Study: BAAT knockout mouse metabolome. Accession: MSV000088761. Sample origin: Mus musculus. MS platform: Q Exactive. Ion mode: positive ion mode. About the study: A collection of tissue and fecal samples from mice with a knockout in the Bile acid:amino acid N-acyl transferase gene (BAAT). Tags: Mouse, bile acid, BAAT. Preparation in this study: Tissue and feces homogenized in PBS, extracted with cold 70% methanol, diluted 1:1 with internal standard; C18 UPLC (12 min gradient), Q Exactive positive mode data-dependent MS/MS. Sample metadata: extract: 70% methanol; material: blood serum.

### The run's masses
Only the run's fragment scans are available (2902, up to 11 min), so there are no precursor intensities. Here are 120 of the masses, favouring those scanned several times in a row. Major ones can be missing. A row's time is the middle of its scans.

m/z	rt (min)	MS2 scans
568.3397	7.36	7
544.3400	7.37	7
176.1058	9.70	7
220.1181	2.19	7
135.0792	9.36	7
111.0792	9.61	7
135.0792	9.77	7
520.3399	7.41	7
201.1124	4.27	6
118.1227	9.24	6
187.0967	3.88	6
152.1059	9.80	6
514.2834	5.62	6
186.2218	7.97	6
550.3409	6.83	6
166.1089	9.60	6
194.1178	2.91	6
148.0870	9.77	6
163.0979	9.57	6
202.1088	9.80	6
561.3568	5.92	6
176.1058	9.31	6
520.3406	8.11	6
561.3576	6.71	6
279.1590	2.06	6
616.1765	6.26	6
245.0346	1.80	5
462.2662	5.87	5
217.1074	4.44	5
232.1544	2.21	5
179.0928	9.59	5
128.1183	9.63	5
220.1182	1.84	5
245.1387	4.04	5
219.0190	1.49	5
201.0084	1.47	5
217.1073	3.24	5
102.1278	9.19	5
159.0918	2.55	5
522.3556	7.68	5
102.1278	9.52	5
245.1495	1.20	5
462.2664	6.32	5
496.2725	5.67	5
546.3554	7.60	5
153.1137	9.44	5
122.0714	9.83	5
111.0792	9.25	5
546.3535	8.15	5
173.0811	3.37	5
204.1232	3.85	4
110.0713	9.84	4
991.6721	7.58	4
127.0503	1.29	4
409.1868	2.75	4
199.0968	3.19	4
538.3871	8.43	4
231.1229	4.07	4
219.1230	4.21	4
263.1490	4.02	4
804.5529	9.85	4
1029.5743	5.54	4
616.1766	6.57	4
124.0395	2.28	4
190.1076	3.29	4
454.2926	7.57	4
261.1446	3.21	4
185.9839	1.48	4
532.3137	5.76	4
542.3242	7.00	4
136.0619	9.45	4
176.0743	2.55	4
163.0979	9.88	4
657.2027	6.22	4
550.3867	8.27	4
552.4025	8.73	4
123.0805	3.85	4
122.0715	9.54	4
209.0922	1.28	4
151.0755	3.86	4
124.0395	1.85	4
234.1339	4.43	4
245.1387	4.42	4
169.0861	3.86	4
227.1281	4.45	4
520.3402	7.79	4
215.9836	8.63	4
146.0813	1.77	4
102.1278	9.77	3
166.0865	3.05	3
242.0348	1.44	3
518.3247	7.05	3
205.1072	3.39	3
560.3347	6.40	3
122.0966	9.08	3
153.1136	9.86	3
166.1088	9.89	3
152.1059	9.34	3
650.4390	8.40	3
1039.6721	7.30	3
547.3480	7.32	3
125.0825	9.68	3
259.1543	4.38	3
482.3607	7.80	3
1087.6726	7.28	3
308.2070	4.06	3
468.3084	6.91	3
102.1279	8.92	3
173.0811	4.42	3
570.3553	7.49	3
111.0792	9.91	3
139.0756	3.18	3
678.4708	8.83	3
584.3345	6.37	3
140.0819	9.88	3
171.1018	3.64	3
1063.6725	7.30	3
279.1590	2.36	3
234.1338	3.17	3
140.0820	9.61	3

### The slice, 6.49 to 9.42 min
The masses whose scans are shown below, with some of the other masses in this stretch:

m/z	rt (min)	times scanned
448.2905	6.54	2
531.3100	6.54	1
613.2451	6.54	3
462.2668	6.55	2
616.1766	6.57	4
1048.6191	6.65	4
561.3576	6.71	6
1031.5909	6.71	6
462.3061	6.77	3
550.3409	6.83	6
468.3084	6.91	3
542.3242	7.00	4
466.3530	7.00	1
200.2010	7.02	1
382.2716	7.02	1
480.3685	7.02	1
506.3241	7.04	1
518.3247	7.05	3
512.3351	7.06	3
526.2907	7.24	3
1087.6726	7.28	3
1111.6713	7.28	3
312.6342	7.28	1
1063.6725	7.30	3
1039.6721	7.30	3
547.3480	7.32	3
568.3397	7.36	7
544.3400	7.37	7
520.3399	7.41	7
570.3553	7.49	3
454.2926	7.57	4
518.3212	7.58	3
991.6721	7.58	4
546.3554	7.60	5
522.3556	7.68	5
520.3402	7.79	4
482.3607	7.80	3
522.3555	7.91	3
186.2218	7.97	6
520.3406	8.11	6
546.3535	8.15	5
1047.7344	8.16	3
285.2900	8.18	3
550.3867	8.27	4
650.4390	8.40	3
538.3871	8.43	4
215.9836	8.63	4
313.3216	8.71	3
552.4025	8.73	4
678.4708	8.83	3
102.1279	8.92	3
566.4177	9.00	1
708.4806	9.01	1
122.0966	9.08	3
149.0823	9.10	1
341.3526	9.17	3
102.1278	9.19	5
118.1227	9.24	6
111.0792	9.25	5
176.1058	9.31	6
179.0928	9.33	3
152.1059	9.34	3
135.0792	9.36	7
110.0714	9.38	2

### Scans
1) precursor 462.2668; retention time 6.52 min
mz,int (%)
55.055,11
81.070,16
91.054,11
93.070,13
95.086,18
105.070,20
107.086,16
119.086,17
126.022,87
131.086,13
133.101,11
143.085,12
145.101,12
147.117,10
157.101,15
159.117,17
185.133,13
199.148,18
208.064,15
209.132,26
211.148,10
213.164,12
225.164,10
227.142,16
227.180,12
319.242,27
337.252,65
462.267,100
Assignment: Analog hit: (((7a,12b)-7,12-dihydroxy-24-oxocholan-24-yl)amino)ethanesulfonic acid | CC(CCC(=O)NCCS(=O)(=O)O)C1CCC2C3C(O)CC4CCCCC4(C)C3CC(O)C12C | [M+H-2H2O]+ | delta -2.0157 | -H2. 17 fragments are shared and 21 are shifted. That gives C26H40NO4S+. The scaffold is a hypothesis.
Annotated peaks:
55.055 C4H7+
81.070 C6H9+
91.054 C7H7+
93.070 C7H9+
95.086 C7H11+
105.070 C8H9+
107.086 C8H11+
119.086 C9H11+
126.022 C2H8NO3S+
131.086 C10H11+
133.101 C10H13+
143.085 C11H11+
145.101 C11H13+
147.117 C11H15+
157.101 C12H13+
159.117 C12H15+
185.133 C14H17+
199.148 C15H19+
208.064 C7H14NO4S+
209.132 C16H17+
211.148 C16H19+
213.164 C16H21+
225.164 C17H21+
227.142 C16H19O+
227.180 C17H23+
319.242 C24H31+
337.252 C24H33O+
462.267 precursor

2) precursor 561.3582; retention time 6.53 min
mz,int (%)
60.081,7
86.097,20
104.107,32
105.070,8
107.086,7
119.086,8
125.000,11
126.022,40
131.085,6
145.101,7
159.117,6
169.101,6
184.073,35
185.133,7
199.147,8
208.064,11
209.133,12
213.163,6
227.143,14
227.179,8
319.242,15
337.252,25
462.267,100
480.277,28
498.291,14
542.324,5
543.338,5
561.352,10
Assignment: Formula only (level 4): C28H49NO7S, [M+NH4]+.
Annotated peaks:
60.081 C3H10N+
86.097 C5H12N+
104.107 C5H14NO+
105.070 C8H9+
107.086 C8H11+
119.086 C9H11+
126.022 C2H8NO3S+
131.085 C10H11+
145.101 C11H13+
159.117 C12H15+
169.101 C13H13+
185.133 C14H17+
199.147 C15H19+
208.064 C7H14NO4S+
209.133 C16H17+
227.143 C16H19O+
227.179 C17H23+
319.242 C16H35N2O2S+
337.252 C16H37N2O3S+
462.267 C26H40NO4S+
480.277 C26H42NO5S+
561.352 precursor

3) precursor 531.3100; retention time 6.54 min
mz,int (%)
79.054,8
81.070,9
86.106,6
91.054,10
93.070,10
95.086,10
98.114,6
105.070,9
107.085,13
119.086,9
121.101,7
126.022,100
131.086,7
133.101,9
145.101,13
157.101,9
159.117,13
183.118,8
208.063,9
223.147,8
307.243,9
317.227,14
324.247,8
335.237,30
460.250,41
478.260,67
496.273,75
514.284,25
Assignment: C26H47N2O7S+; most likely C26H43NO7S as [M+NH4]+. No structure assigned. Confidence 0.94. Class: Steroids and steroid derivatives.
Annotated peaks:
79.054 C6H7+
81.070 C6H9+
91.054 C7H7+
93.070 C7H9+
95.086 C7H11+
105.070 C8H9+
107.085 C8H11+
119.086 C9H11+
121.101 C9H13+
126.022 C2H8NO3S+
131.086 C10H11+
133.101 C10H13+
145.101 C11H13+
157.101 C12H13+
159.117 C12H15+
208.063 C7H14NO4S+
307.243 C23H31+
317.227 C24H29+
460.250 C26H38NO4S+
496.273 C26H42NO6S+ (H2O + NH3 lost)
514.284 C26H44NO7S+ (NH3 lost)
Candidates for C26H43NO7S [M+NH4]+, with the chance of each:
0.17 7-oxo-taurodeoxycholate, CC(CCC(=O)NCCS(=O)(=O)O)C1CCC2C3C(=O)CC4CC(O)CCC4(C)C3CC(O)C12C
0.09 CC(CCC(=O)NCCS(=O)(=O)O)C1CCC2C3C(=O)C(O)C4CC(O)CCC4(C)C3CCC12C (in silico)
0.74 not listed

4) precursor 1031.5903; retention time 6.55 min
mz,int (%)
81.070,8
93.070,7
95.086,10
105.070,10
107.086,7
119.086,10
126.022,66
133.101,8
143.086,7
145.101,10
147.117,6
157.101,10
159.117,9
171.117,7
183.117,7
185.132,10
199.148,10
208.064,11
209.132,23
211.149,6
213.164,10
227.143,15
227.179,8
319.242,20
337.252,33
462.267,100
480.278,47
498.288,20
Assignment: Ion formula C52H91N2O14S2+; adduct and structure open. Confidence 1.00. Class: Steroids and steroid derivatives.
Annotated peaks:
81.070 C6H9+
93.070 C7H9+
95.086 C7H11+
105.070 C8H9+
107.086 C8H11+
119.086 C9H11+
126.022 C2H8NO3S+
133.101 C10H13+
143.086 C11H11+
145.101 C11H13+
147.117 C11H15+
157.101 C12H13+
159.117 C12H15+
171.117 C13H15+
183.117 C14H15+
185.132 C14H17+
199.148 C15H19+
208.064 C7H14NO4S+
211.149 C16H19+
213.164 C16H21+
227.143 C16H19O+
227.179 C17H23+
462.267 C26H40NO4S+
480.278 C26H42NO5S+
498.288 C26H44NO6S+

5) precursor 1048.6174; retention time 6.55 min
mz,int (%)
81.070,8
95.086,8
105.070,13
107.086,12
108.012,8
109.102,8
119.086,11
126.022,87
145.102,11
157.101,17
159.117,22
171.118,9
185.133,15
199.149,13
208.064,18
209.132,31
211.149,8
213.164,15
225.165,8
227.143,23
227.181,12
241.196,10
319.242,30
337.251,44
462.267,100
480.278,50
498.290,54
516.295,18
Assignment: Ion formula C52H94N3O14S2+; adduct and structure open. This ion alone may not settle the call. Confidence 0.98.
Annotated peaks:
81.070 C6H9+
95.086 C7H11+
105.070 C8H9+
107.086 C8H11+
108.012 C2H6NO2S+
109.102 C8H13+
119.086 C9H11+
126.022 C2H8NO3S+
145.102 C11H13+
157.101 C12H13+
159.117 C12H15+
171.118 C13H15+
185.133 C14H17+
199.149 C15H19+
208.064 C7H14NO4S+
211.149 C16H19+
213.164 C16H21+
225.165 C17H21+
227.143 C16H19O+
241.196 C18H25+
480.278 C26H42NO5S+

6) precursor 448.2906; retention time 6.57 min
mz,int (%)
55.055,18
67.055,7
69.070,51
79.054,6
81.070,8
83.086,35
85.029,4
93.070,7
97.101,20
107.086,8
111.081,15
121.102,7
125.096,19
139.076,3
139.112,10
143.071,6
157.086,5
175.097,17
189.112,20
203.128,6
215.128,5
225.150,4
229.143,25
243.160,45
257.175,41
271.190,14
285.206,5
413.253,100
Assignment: C22H42NO8+; most likely C22H38O8 as [M+NH4]+. No structure assigned. Confidence 0.97. Class: Fatty Acyls.
Annotated peaks:
55.055 C4H7+
67.055 C5H7+
69.070 C5H9+
79.054 C6H7+
81.070 C6H9+
83.086 C6H11+
93.070 C7H9+
97.101 C7H13+
107.086 C8H11+
111.081 C7H11O+
121.102 C9H13+
125.096 C8H13O+
139.112 C9H15O+
143.071 C7H11O3+
157.086 C8H13O3+
175.097 C8H15O4+
189.112 C9H17O4+
203.128 C10H19O4+
215.128 C11H19O4+
229.143 C12H21O4+
243.160 C13H23O4+
257.175 C14H25O4+
271.190 C15H27O4+
285.206 C16H29O4+
413.253 C22H37O7+ (H2O + NH3 lost)
Candidates for C22H38O8 [M+NH4]+, with the chance of each:
0.12 CC(C)(COC(=O)CCCCCCCC(=O)O)COC(=O)CCCCCCC(=O)O (in silico)
0.04 9-[4-(8-carboxyoctanoyloxy)butoxy]-9-oxononanoic acid, O=C(O)CCCCCCCC(=O)OCCCCOC(=O)CCCCCCCC(=O)O
0.84 not listed

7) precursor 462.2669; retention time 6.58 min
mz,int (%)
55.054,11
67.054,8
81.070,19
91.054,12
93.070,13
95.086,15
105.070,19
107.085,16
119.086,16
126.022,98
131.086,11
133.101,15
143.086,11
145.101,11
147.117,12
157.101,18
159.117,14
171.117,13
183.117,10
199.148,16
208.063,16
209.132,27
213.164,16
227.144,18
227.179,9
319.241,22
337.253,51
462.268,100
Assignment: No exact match. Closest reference: Taurocholic acid, CC(CCC(=O)NCCS(=O)(=O)O)C1CCC2C3C(O)CC4CC(O)CCC4(C)C3CC(O)C12C ([M+H-2H2O]+ 480.2778), shifted by -18.0106 (-H2O). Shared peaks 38, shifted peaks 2. That gives C26H40NO4S+. The scaffold is a hypothesis.
Annotated peaks:
55.054 C4H7+
67.054 C5H7+
81.070 C6H9+
91.054 C7H7+
93.070 C7H9+
95.086 C7H11+
105.070 C8H9+
107.085 C8H11+
119.086 C9H11+
126.022 C2H8NO3S+
131.086 C10H11+
133.101 C10H13+
143.086 C11H11+
145.101 C11H13+
147.117 C11H15+
157.101 C12H13+
159.117 C12H15+
171.117 C13H15+
183.117 C14H15+
199.148 C15H19+
208.063 C7H14NO4S+
209.132 C16H17+
213.164 C16H21+
227.179 C17H23+
319.241 C24H31+
337.253 C24H33O+
462.268 precursor

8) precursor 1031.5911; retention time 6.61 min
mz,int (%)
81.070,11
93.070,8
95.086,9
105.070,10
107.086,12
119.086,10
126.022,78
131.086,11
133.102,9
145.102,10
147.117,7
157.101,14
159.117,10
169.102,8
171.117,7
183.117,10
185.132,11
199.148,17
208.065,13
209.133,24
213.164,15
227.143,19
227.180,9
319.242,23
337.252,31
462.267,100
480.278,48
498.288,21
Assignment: Ion formula C52H91N2O14S2+; adduct and structure open. Confidence 1.00. Class: Steroids and steroid derivatives.
Annotated peaks:
81.070 C6H9+
93.070 C7H9+
95.086 C7H11+
105.070 C8H9+
107.086 C8H11+
119.086 C9H11+
126.022 C2H8NO3S+
131.086 C10H11+
133.102 C10H13+
145.102 C11H13+
147.117 C11H15+
157.101 C12H13+
159.117 C12H15+
169.102 C13H13+
171.117 C13H15+
183.117 C14H15+
185.132 C14H17+
199.148 C15H19+
208.065 C7H14NO4S+
213.164 C16H21+
227.143 C16H19O+
227.180 C17H23+
462.267 C26H40NO4S+
480.278 C26H42NO5S+
498.288 C26H44NO6S+

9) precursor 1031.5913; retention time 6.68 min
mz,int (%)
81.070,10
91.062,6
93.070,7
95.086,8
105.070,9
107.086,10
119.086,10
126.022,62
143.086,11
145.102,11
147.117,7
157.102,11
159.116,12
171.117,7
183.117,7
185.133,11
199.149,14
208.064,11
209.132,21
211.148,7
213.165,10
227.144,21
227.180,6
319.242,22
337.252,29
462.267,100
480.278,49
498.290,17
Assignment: Ion formula C52H91N2O14S2+; adduct and structure open. Confidence 1.00.
Annotated peaks:
81.070 C6H9+
93.070 C7H9+
95.086 C7H11+
105.070 C8H9+
107.086 C8H11+
119.086 C9H11+
126.022 C2H8NO3S+
143.086 C11H11+
145.102 C11H13+
147.117 C11H15+
157.102 C12H13+
159.116 C12H15+
171.117 C13H15+
183.117 C14H15+
185.133 C14H17+
199.149 C15H19+
208.064 C7H14NO4S+
211.148 C16H19+
213.165 C16H21+
227.144 C16H19O+
227.180 C17H23+
462.267 C26H40NO4S+
480.278 C26H42NO5S+

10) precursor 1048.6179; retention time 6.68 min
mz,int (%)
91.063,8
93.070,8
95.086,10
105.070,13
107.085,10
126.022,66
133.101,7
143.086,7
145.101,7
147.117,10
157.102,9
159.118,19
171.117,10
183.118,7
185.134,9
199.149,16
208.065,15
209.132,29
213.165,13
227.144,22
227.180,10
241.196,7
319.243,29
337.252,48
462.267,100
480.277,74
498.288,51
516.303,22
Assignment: Ion formula C52H94N3O14S2+; adduct and structure open. This ion alone may not settle the call. Confidence 0.98.
Annotated peaks:
93.070 C7H9+
95.086 C7H11+
105.070 C8H9+
107.085 C8H11+
126.022 C2H8NO3S+
133.101 C10H13+
143.086 C11H11+
145.101 C11H13+
147.117 C11H15+
157.102 C12H13+
159.118 C12H15+
171.117 C13H15+
199.149 C15H19+
208.065 C7H14NO4S+
213.165 C16H21+
227.144 C16H19O+
227.180 C17H23+
241.196 C18H25+
498.288 C26H44NO6S+

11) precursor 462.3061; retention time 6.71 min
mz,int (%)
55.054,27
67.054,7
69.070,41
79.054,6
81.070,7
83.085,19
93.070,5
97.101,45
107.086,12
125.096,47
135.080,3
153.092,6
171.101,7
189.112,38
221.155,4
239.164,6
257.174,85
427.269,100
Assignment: C23H44NO8+; most likely C23H40O8 as [M+NH4]+. No structure assigned. Confidence 1.00.
Annotated peaks:
55.054 C4H7+
67.054 C5H7+
69.070 C5H9+
79.054 C6H7+
81.070 C6H9+
83.085 C6H11+
93.070 C7H9+
97.101 C7H13+
107.086 C8H11+
125.096 C8H13O+
153.092 C9H13O2+
171.101 C9H15O3+
189.112 C9H17O4+
239.164 C14H23O3+
257.174 C14H25O4+
427.269 C23H39O7+ (H2O + NH3 lost)
Candidates for C23H40O8 [M+NH4]+, with the chance of each:
0.13 CC(C)(COC(=O)CCCCCCCC(=O)O)COC(=O)CCCCCCCC(=O)O (in silico)
0.03 O=C(O)CCCCCCCC(=O)OCCCCCOC(=O)CCCCCCCC(=O)O (in silico)
0.84 not listed

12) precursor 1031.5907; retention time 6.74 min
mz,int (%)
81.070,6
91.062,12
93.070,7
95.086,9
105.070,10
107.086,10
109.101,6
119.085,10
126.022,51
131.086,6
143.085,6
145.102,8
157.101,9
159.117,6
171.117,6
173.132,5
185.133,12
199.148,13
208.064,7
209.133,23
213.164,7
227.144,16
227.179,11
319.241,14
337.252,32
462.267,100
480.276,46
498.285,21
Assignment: Ion formula C52H91N2O14S2+; adduct and structure open. Confidence 1.00.
Annotated peaks:
81.070 C6H9+
93.070 C7H9+
95.086 C7H11+
105.070 C8H9+
107.086 C8H11+
109.101 C8H13+
119.085 C9H11+
126.022 C2H8NO3S+
131.086 C10H11+
143.085 C11H11+
145.102 C11H13+
157.101 C12H13+
159.117 C12H15+
171.117 C13H15+
173.132 C13H17+
185.133 C14H17+
199.148 C15H19+
208.064 C7H14NO4S+
209.133 C16H17+
213.164 C16H21+
227.179 C17H23+
462.267 C26H40NO4S+

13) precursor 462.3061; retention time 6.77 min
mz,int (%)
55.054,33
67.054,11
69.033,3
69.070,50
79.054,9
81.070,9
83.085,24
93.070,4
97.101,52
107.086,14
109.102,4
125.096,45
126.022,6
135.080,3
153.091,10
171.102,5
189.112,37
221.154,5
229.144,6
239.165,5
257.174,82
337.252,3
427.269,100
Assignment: C23H44NO8+; most likely C23H40O8 as [M+NH4]+. No structure assigned. Confidence 1.00.
Annotated peaks:
55.054 C4H7+
67.054 C5H7+
69.070 C5H9+
79.054 C6H7+
81.070 C6H9+
83.085 C6H11+
93.070 C7H9+
97.101 C7H13+
107.086 C8H11+
109.102 C8H13+
125.096 C8H13O+
153.091 C9H13O2+
171.102 C9H15O3+
189.112 C9H17O4+
221.154 C14H21O2+
229.144 C12H21O4+
239.165 C14H23O3+
257.174 C14H25O4+
427.269 C23H39O7+ (H2O + NH3 lost)
Candidates for C23H40O8 [M+NH4]+, with the chance of each:
0.13 CC(C)(COC(=O)CCCCCCCC(=O)O)COC(=O)CCCCCCCC(=O)O (in silico)
0.03 O=C(O)CCCCCCCC(=O)OCCCCCOC(=O)CCCCCCCC(=O)O (in silico)
0.84 not listed

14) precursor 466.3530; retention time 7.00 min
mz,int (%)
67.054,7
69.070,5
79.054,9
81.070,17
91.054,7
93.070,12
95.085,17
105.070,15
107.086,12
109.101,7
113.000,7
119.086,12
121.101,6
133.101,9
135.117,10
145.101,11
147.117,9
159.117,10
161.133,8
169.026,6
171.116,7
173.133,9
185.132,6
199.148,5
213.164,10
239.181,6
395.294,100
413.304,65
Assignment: Ion formula C27H48NO5+; adduct and structure open. Confidence 0.99. Class: Steroids and steroid derivatives.
Annotated peaks:
67.054 C5H7+
69.070 C5H9+
79.054 C6H7+
81.070 C6H9+
91.054 C7H7+
93.070 C7H9+
95.085 C7H11+
105.070 C8H9+
107.086 C8H11+
109.101 C8H13+
119.086 C9H11+
121.101 C9H13+
133.101 C10H13+
135.117 C10H15+
145.101 C11H13+
147.117 C11H15+
159.117 C12H15+
161.133 C12H17+
171.116 C13H15+
173.133 C13H17+
185.132 C14H17+
199.148 C15H19+
213.164 C16H21+
395.294 C27H39O2+
413.304 C27H41O3+ (2 H2O + NH3 lost)

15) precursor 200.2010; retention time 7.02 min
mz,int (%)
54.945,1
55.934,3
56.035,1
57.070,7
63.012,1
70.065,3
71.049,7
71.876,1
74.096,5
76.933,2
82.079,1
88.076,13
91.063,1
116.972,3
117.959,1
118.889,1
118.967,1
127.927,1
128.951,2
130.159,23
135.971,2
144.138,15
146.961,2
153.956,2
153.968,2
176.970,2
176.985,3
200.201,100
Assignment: C12H26NO+; most likely C12H25NO as [M+H]+. No structure assigned. Confidence 0.99.
Annotated peaks:
57.070 C4H9+
70.065 C4H8N+
71.049 C4H7O+
74.096 C4H12N+
88.076 C4H10NO+
130.159 C8H20N+ (C4H6O lost)
144.138 C8H18NO+ (C4H8 lost)
200.201 precursor
Candidates for C12H25NO [M+H]+, with the chance of each:
0.48 N,N-dibutylbutanamide, CCCCN(CCCC)C(=O)CCC
0.52 not listed

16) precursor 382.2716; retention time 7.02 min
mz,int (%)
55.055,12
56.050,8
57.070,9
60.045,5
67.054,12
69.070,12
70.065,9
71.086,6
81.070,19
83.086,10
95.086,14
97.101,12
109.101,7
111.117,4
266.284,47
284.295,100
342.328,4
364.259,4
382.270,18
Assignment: Tentative: SPBP 18:0;O2 (C18H40NO5P, [M+H]+). Compound class: sphingoid base phosphate.
Annotated peaks:
60.045 C2H6NO+
81.070 C6H9+
95.086 C7H11+
111.117 C8H15+
284.295 C18H38NO+ (H3PO4 lost)
382.270 precursor

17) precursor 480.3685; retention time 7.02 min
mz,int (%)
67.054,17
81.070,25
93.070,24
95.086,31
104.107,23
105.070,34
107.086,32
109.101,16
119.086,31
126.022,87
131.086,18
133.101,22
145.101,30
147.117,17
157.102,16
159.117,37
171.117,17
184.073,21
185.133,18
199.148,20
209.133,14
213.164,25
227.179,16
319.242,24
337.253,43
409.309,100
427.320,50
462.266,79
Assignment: Ion formula C28H50NO5+; adduct and structure open. Confidence 0.96. Class: Steroids and steroid derivatives.
Annotated peaks:
67.054 C5H7+
81.070 C6H9+
93.070 C7H9+
95.086 C7H11+
105.070 C8H9+
107.086 C8H11+
109.101 C8H13+
119.086 C9H11+
131.086 C10H11+
133.101 C10H13+
145.101 C11H13+
147.117 C11H15+
157.102 C12H13+
159.117 C12H15+
171.117 C13H15+
185.133 C14H17+
199.148 C15H19+
209.133 C16H17+
213.164 C16H21+
227.179 C17H23+
409.309 C28H41O2+
427.320 C28H43O3+ (2 H2O + NH3 lost)

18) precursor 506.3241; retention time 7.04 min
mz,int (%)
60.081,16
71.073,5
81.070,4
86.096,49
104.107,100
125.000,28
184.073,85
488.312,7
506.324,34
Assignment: Level 3: LPC 17:2 | C25H48NO7P | [M+H]+.
Annotated peaks:
60.081 C3H10N+
81.070 C6H9+
86.096 C5H12N+
104.107 C5H14NO+
125.000 C2H6O4P+
184.073 C5H15NO4P+
488.312 C25H47NO6P+ (H2O lost)
506.324 precursor

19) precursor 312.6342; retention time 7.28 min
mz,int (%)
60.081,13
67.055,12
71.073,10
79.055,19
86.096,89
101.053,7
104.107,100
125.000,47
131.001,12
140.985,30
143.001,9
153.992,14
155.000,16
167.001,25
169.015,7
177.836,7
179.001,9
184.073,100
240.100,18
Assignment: Low-mass fragments fit 104.107 C5H14NO+, 86.096 C5H12N+, 79.055 C6H7+, 67.055 C5H7+, 60.081 C3H10N+. Possible markers: 104.107 (choline).

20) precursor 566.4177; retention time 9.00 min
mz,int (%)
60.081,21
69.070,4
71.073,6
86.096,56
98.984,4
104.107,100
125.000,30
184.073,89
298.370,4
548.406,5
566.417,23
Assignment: Level 3: LPC 21:0 | C29H60NO7P | [M+H]+.
Annotated peaks:
60.081 C3H10N+
69.070 C5H9+
86.096 C5H12N+
104.107 C5H14NO+
125.000 C2H6O4P+
184.073 C5H15NO4P+
548.406 C29H59NO6P+ (H2O lost)
566.417 precursor

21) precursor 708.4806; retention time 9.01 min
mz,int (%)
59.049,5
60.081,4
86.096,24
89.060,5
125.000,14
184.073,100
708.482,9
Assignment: Ion formula C36H71NO10P+; adduct and structure open. Confidence 0.97. Class: Glycerophospholipids.
Annotated peaks:
59.049 C3H7O+
60.081 C3H10N+
86.096 C5H12N+
125.000 C2H6O4P+
184.073 C5H15NO4P+
708.482 precursor

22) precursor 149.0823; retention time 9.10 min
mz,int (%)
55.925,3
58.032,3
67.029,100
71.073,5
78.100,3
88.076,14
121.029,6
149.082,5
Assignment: Ion formula C7H9N4+; adduct and structure open. Confidence 0.99.
Annotated peaks:
67.029 C3H3N2+ (C4H6N2 lost)
149.082 precursor

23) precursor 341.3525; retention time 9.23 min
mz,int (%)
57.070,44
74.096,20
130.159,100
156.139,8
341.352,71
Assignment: C21H45N2O+; most likely C21H44N2O as [M+H]+. No structure assigned. Confidence 0.99. Class: Organic carbonic acids and derivatives.
Annotated peaks:
57.070 C4H9+
74.096 C4H12N+
130.159 C8H20N+
156.139 C9H18NO+
341.352 precursor
Candidates for C21H44N2O [M+H]+, with the chance of each:
0.48 1,1-dibutyl-3-dodecylurea, CCCCCCCCCCCCNC(=O)N(CCCC)CCCC
0.52 not listed

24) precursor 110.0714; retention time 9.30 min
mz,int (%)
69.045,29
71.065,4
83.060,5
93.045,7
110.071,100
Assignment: Ion formula C5H8N3+; adduct and structure open. Confidence 1.00.
Annotated peaks:
69.045 C3H5N2+ (C2H3N lost)
83.060 C4H7N2+ (HCN lost)
93.045 C5H5N2+ (NH3 lost)
110.071 precursor

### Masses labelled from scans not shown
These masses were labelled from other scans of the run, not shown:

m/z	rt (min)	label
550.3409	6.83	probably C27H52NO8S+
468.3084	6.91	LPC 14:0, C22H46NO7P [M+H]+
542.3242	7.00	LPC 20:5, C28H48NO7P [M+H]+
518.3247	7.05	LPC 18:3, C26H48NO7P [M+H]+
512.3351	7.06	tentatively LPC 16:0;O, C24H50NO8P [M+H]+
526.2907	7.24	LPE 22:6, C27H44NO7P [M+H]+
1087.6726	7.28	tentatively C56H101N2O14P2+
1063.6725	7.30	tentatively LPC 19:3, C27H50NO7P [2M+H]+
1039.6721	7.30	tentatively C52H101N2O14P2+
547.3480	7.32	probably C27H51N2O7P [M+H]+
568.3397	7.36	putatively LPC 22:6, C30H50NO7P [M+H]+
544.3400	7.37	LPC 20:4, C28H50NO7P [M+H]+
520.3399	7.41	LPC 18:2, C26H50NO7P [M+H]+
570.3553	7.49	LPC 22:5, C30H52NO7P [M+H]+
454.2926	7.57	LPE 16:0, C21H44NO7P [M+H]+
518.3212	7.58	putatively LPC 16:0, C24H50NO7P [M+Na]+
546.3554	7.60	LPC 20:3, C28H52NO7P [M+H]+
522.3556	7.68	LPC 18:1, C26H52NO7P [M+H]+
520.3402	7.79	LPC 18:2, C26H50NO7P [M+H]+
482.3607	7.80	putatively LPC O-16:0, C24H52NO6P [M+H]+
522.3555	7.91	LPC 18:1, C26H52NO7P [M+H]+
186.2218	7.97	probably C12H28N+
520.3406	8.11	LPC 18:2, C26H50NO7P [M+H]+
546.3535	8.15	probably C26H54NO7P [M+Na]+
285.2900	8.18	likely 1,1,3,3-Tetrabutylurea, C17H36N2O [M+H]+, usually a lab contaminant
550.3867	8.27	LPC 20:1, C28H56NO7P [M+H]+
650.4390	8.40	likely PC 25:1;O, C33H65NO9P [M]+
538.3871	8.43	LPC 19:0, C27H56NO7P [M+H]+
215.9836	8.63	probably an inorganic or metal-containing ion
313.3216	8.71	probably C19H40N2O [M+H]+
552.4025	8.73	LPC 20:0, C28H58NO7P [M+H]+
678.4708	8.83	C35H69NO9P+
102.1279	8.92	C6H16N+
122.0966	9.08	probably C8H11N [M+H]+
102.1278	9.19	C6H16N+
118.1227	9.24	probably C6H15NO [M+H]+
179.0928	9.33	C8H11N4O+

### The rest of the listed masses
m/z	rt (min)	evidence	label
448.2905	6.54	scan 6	probably C22H38O8 [M+NH4]+
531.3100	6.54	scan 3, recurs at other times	probably C26H43NO7S [M+NH4]+ (perhaps background, or a peak's tail)
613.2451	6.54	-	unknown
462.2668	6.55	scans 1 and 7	C26H40NO4S+
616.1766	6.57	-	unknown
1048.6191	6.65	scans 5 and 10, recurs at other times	probably C52H94N3O14S2+ (perhaps background, or a peak's tail)
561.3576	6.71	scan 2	probably C28H49NO7S [M+NH4]+
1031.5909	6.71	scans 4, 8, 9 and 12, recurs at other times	C52H91N2O14S2+ (perhaps background, or a peak's tail)
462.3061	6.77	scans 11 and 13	probably C23H40O8 [M+NH4]+
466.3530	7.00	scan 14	C27H48NO5+
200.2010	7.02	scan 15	probably C12H25NO [M+H]+
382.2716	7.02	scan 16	tentatively SPBP 18:0;O2 or an isomer, C18H40NO5P [M+H]+
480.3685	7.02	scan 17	C28H50NO5+
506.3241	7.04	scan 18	LPC 17:2, C25H48NO7P [M+H]+
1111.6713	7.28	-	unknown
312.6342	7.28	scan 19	unknown
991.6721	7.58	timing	probably [2M+H]+ of the molecule that gives 518.3212 (putatively LPC 16:0)
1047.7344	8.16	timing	probably [2M+H]+ of the molecule that gives 546.3535 (C26H54NO7P)
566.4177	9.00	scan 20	LPC 21:0, C29H60NO7P [M+H]+
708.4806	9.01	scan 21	C36H71NO10P+
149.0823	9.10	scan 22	C7H9N4+
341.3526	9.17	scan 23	probably C21H44N2O [M+H]+
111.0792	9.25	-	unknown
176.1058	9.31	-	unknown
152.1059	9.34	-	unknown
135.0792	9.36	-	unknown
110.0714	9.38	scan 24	C5H8N3+

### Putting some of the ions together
- At 7.58 min, 2 masses probably come from one molecule, putatively LPC 16:0 (C24H50NO7P): 518.3212 [M+Na]+ and 991.6721 [2M+H]+.
- At 8.15 min, 2 masses probably come from one molecule, C26H54NO7P: 546.3535 [M+Na]+ and 1047.7344 [2M+H]+.